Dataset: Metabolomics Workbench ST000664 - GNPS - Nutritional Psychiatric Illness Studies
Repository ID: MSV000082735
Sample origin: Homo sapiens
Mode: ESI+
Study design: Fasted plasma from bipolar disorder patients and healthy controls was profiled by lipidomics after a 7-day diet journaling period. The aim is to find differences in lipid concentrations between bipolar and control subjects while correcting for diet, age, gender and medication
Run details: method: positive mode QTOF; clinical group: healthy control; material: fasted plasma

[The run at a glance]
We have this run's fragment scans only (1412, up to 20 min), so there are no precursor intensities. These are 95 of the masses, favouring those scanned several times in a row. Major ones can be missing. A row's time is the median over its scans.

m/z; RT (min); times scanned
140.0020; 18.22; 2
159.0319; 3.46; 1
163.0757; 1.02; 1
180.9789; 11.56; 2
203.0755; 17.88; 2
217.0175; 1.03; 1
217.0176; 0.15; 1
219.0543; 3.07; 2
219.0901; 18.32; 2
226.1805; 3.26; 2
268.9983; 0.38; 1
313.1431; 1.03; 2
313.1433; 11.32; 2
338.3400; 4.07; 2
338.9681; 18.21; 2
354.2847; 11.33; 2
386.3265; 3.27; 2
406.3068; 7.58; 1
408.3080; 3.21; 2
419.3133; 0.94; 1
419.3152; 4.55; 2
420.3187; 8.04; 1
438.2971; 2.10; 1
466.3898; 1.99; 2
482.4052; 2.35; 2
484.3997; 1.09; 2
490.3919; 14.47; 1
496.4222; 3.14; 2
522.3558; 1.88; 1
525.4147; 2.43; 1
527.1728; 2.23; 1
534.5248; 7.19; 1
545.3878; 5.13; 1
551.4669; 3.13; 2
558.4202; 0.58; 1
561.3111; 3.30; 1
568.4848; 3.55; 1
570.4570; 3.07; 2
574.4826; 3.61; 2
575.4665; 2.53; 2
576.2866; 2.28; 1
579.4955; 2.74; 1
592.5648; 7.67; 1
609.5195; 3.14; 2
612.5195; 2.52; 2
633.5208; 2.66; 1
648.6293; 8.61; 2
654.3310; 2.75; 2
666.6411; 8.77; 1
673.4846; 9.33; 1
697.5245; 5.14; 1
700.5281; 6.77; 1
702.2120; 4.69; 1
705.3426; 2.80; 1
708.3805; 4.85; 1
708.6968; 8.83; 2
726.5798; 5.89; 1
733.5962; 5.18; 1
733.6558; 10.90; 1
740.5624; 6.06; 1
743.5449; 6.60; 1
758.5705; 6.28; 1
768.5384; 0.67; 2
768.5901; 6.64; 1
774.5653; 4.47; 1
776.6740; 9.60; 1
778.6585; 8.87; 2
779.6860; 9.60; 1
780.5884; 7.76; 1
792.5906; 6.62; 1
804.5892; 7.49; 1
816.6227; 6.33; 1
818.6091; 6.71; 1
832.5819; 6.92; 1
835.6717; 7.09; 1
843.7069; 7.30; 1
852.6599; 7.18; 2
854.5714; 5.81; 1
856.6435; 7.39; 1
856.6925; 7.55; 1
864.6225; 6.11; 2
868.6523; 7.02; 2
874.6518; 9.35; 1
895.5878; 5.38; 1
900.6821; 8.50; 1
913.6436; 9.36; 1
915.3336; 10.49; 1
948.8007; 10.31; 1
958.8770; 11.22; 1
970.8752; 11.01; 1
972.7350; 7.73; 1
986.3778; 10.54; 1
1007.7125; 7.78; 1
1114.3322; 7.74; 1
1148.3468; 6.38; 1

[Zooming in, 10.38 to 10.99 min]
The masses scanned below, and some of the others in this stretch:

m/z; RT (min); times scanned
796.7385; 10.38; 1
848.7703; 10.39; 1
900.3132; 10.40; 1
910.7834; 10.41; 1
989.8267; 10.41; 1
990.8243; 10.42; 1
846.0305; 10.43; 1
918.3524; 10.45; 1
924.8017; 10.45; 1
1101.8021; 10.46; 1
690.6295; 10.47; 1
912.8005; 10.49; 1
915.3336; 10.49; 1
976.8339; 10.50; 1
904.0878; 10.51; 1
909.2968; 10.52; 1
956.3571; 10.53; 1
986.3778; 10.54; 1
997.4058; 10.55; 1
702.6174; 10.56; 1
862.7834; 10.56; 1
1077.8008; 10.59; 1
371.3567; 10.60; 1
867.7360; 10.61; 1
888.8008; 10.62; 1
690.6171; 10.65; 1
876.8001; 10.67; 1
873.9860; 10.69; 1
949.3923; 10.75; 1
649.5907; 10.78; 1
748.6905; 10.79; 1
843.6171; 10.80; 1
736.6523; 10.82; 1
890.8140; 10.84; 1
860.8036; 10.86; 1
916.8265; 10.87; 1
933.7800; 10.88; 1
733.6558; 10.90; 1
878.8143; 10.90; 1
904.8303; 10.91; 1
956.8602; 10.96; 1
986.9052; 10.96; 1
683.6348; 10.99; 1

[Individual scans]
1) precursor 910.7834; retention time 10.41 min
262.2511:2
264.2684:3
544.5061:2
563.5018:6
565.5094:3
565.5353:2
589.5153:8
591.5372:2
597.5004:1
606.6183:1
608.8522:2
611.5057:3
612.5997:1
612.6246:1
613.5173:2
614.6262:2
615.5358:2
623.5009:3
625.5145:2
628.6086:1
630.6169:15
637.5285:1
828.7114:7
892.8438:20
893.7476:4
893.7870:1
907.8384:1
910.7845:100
The ion is C58H104NO6+. Likely class: Glycerolipids.
Fragment ions: 264.2684 = C18H34N+; 563.5018 = C36H67O4+; 565.5353 = C40H69O+; 589.5153 = C38H69O4+; 591.5372 = C38H71O4+; 606.6183 = C40H80NO2+; 611.5057 = C40H67O4+; 613.5173 = C40H69O4+; 614.6262 = C42H80NO+; 615.5358 = C40H71O4+; 623.5009 = C41H67O4+; 628.6086 = C42H78NO2+; 630.6169 = C42H80NO2+; 828.7114 = C52H94NO6+ (loss of C6H10); 910.7845 = precursor

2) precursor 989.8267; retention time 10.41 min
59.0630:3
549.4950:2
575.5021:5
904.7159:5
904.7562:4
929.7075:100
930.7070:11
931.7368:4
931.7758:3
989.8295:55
Ion formula probably C63H109N2O6+. This ion alone may not settle the call. Much of the strong signal is not assigned to this ion.

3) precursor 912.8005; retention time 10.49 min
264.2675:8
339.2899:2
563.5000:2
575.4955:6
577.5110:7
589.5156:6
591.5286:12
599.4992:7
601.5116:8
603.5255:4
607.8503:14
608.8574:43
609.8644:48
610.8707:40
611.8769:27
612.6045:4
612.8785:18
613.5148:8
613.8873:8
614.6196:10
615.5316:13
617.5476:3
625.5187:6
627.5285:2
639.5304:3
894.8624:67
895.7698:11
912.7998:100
Ion formula probably C58H106NO6+. Much of the strong signal is not assigned to this ion.

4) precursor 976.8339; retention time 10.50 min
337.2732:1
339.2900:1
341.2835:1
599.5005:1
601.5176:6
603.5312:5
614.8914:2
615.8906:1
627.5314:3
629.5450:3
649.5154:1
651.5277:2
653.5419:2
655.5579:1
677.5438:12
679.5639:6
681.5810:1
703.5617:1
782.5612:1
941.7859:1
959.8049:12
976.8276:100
The ion is C63H110NO6+. Likely class: Glycerolipids.
Fragment ions: 337.2732 = C21H37O3+; 339.2900 = C21H39O3+; 341.2835 = C24H37O+; 599.5005 = C39H67O4+; 601.5176 = C39H69O4+; 603.5312 = C39H71O4+; 627.5314 = C41H71O4+; 649.5154 = C43H69O4+; 679.5639 = C45H75O4+; 681.5810 = C45H77O4+; 703.5617 = C47H75O4+; 959.8049 = C63H107O6+ (loss of NH3); 976.8276 = precursor

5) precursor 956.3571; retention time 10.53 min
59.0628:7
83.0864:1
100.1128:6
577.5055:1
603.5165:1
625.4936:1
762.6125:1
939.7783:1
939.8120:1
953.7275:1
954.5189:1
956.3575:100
Fragments with one fitting formula: 100.1128 C6H14N+, 83.0864 C6H11+. Formula: undetermined. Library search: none.

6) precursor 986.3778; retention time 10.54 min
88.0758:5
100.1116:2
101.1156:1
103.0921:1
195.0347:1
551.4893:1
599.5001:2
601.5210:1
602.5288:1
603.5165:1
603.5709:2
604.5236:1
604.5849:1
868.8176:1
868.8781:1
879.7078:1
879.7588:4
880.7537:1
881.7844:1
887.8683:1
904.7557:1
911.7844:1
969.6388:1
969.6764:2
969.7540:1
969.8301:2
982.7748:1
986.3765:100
Fragments with one fitting formula: 100.1116 C6H14N+, 88.0758 C4H10NO+. Formula: undetermined. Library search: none.

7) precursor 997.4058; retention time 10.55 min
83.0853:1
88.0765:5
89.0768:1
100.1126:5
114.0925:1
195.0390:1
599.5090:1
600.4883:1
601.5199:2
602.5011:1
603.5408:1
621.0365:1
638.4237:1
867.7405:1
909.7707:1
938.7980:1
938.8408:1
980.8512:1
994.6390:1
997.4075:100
Fragments with one fitting formula: 114.0925 C6H12NO+, 100.1126 C6H14N+, 88.0765 C4H10NO+, 83.0853 C6H11+. Formula: undetermined. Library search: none.

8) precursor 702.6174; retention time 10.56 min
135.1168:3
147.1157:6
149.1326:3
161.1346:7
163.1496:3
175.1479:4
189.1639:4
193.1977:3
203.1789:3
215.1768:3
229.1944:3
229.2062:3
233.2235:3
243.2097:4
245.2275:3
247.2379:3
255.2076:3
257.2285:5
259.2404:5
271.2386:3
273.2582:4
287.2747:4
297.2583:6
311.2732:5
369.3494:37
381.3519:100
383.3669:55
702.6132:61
Tentatively SE 28:1/20:5, CCC=CCC=CCC=CCC=CCC=CCCCC(=O)OC1CCC2(C)C(=CCC3C2CCC2(C)C(C(C)CCC(C)C(C)C)CCC32)C1 or a related isomer (C48H76O2, [M+NH4]+). Likely class: Steroids and steroid derivatives.
Fragment ions: 189.1639 = C14H21+; 257.2285 = C19H29+; 259.2404 = C19H31+; 297.2583 = C22H33+; 311.2732 = C23H35+; 369.3494 = C27H45+; 381.3519 = C28H45+; 383.3669 = C28H47+; 702.6132 = precursor

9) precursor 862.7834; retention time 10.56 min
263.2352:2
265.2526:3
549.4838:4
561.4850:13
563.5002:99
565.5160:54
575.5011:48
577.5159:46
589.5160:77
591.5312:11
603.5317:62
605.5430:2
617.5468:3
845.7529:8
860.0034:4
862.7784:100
Level 3: TG 51:2 | C54H100O6 | [M+NH4]+. Sum composition; the individual chains are not resolved.
Fragment ions: 561.4850 = C36H65O4+; 563.5002 = C36H67O4+; 565.5160 = C36H69O4+; 575.5011 = C37H67O4+; 577.5159 = C37H69O4+; 589.5160 = C38H69O4+; 591.5312 = C38H71O4+; 603.5317 = C39H71O4+; 862.7784 = precursor

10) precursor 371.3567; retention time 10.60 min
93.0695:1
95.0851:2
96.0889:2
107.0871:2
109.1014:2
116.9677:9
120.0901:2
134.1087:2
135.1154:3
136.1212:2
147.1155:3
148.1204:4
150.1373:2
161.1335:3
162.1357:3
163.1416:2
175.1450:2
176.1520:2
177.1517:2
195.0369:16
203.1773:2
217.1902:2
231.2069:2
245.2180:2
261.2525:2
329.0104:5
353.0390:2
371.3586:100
Fragments with one fitting formula: 161.1335 C12H17+, 109.1014 C8H13+, 107.0871 C8H11+. Formula: undetermined. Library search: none.

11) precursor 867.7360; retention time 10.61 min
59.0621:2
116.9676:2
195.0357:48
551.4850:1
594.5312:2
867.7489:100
Elutes with scan 9, and together they fit one molecule, C54H100O6, as [M+NH4]+ there and [M+Na]+ here. That would make the ion C54H100NaO6+.

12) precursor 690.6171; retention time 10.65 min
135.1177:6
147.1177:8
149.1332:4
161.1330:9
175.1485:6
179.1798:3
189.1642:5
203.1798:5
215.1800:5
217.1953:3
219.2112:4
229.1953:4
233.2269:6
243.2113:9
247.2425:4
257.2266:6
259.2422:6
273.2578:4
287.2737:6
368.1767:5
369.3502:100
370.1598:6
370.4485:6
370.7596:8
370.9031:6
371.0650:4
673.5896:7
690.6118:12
Lipid: CE 20:4 (C47H76O2, [M+NH4]+).
Fragment ions: 135.1177 = C10H15+; 147.1177 = C11H15+; 149.1332 = C11H17+; 161.1330 = C12H17+; 175.1485 = C13H19+; 189.1642 = C14H21+; 203.1798 = C15H23+; 215.1800 = C16H23+; 233.2269 = C17H29+; 243.2113 = C18H27+; 247.2425 = C18H31+; 257.2266 = C19H29+; 259.2422 = C19H31+; 273.2578 = C20H33+; 287.2737 = C21H35+; 369.3502 = C27H45+; 673.5896 = C47H77O2+ (loss of NH3); 690.6118 = precursor

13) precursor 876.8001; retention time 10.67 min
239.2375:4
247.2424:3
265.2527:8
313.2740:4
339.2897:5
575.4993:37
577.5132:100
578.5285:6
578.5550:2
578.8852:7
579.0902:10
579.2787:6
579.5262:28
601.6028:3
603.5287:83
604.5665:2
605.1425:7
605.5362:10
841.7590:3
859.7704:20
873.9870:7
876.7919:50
The ion is C55H106NO6+. A better scan would help confirm this.

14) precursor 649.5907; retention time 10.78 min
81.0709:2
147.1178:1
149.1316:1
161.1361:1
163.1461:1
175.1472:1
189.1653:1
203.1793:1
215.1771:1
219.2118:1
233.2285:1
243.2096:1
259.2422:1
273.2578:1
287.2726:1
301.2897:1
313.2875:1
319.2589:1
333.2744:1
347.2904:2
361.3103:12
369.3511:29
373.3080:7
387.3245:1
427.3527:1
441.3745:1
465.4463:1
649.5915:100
A weak lead: CE 18:2, C45H76O2, [M+H]+.
Fragment ions: 81.0709 = C6H9+; 243.2096 = C18H27+; 287.2726 = C21H35+; 361.3103 = C24H41O2+; 369.3511 = C27H45+; 373.3080 = C25H41O2+; 387.3245 = C26H43O2+; 649.5915 = precursor

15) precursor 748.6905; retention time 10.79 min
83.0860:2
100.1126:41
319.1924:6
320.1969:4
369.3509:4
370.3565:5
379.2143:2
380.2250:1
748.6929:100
Ion formula probably C51H90NO2+.
Fragment ions: 83.0860 = C6H11+; 369.3509 = C27H45+; 748.6929 = precursor

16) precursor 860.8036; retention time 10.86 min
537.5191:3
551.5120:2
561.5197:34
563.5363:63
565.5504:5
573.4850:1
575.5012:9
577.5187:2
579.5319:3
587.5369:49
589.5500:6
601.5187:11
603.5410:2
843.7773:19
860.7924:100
Lipid TG O-52:3 (C55H102O5, [M+NH4]+), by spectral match. Compound class: ether triacylglycerol.
Fragment ions: 563.5363 = C37H71O3+; 587.5369 = C39H71O3+

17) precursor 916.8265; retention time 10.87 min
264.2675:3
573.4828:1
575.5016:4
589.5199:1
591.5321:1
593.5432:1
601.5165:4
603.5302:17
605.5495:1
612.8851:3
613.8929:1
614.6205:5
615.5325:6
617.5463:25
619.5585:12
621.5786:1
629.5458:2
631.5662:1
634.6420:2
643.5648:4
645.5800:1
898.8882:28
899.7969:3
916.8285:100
The ion is C58H110NO6+.

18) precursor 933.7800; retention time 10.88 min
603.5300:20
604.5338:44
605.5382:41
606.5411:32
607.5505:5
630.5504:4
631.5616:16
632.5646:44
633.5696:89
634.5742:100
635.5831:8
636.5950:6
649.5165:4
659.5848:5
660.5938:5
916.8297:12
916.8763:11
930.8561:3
The ion is C59H106NaO6+. This ion alone may not settle the call.

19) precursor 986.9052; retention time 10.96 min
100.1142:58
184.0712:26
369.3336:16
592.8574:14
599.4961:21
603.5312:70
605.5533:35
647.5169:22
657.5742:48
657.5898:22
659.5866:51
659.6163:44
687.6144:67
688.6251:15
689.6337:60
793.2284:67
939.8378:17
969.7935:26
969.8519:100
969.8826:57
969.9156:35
The ion is C63H120NO6+. Likely class: Glycerolipids.
Fragment ions: 603.5312 = C39H71O4+; 605.5533 = C39H73O4+; 659.6163 = C40H83O6+; 688.6251 = C44H82NO4+; 969.8826 = C63H117O6+ (loss of NH3)

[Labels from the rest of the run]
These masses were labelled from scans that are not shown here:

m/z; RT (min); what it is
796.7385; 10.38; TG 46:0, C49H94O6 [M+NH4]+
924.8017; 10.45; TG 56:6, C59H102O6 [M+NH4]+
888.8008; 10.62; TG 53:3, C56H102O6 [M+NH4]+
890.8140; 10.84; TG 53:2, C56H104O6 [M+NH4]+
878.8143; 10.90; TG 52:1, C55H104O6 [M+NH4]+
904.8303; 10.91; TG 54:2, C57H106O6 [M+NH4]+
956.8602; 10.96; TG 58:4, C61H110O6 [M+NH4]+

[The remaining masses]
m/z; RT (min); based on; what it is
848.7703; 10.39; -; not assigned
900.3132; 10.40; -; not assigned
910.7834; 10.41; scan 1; C58H104NO6+
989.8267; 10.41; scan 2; tentatively C63H109N2O6+ (the spectrum may be mixed)
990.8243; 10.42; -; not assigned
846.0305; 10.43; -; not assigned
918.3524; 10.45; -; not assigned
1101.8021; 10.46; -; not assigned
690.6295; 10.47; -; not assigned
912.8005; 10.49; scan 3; tentatively C58H106NO6+ (the spectrum may be mixed)
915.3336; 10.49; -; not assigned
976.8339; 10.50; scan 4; C63H110NO6+
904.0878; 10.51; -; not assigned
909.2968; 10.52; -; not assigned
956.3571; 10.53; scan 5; not assigned
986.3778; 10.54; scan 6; not assigned
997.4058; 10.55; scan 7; not assigned
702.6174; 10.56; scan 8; tentatively SE 28:1/20:5 or an isomer, C48H76O2 [M+NH4]+
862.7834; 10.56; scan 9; TG 51:2, C54H100O6 [M+NH4]+
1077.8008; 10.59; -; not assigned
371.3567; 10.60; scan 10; not assigned
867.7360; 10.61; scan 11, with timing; probably [M+Na]+ of the molecule that gives 862.7834 (TG 51:2)
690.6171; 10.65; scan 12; CE 20:4, C47H76O2 [M+NH4]+
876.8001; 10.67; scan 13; probably C55H106NO6+
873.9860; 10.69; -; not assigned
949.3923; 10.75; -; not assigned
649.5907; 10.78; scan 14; tentatively CE 18:2, C45H76O2 [M+H]+
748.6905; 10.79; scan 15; tentatively C51H90NO2+
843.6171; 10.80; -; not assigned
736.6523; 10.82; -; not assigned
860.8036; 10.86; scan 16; putatively TG O-52:3, C55H102O5 [M+NH4]+
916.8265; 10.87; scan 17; probably C58H110NO6+
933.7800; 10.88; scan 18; probably C59H106NaO6+
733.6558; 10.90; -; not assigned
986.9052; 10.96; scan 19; C63H120NO6+
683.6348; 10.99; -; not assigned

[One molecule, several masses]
- At 10.56 min, 2 masses probably come from one molecule, TG 51:2 (C54H100O6): 862.7834 [M+NH4]+ and 867.7360 [M+Na]+.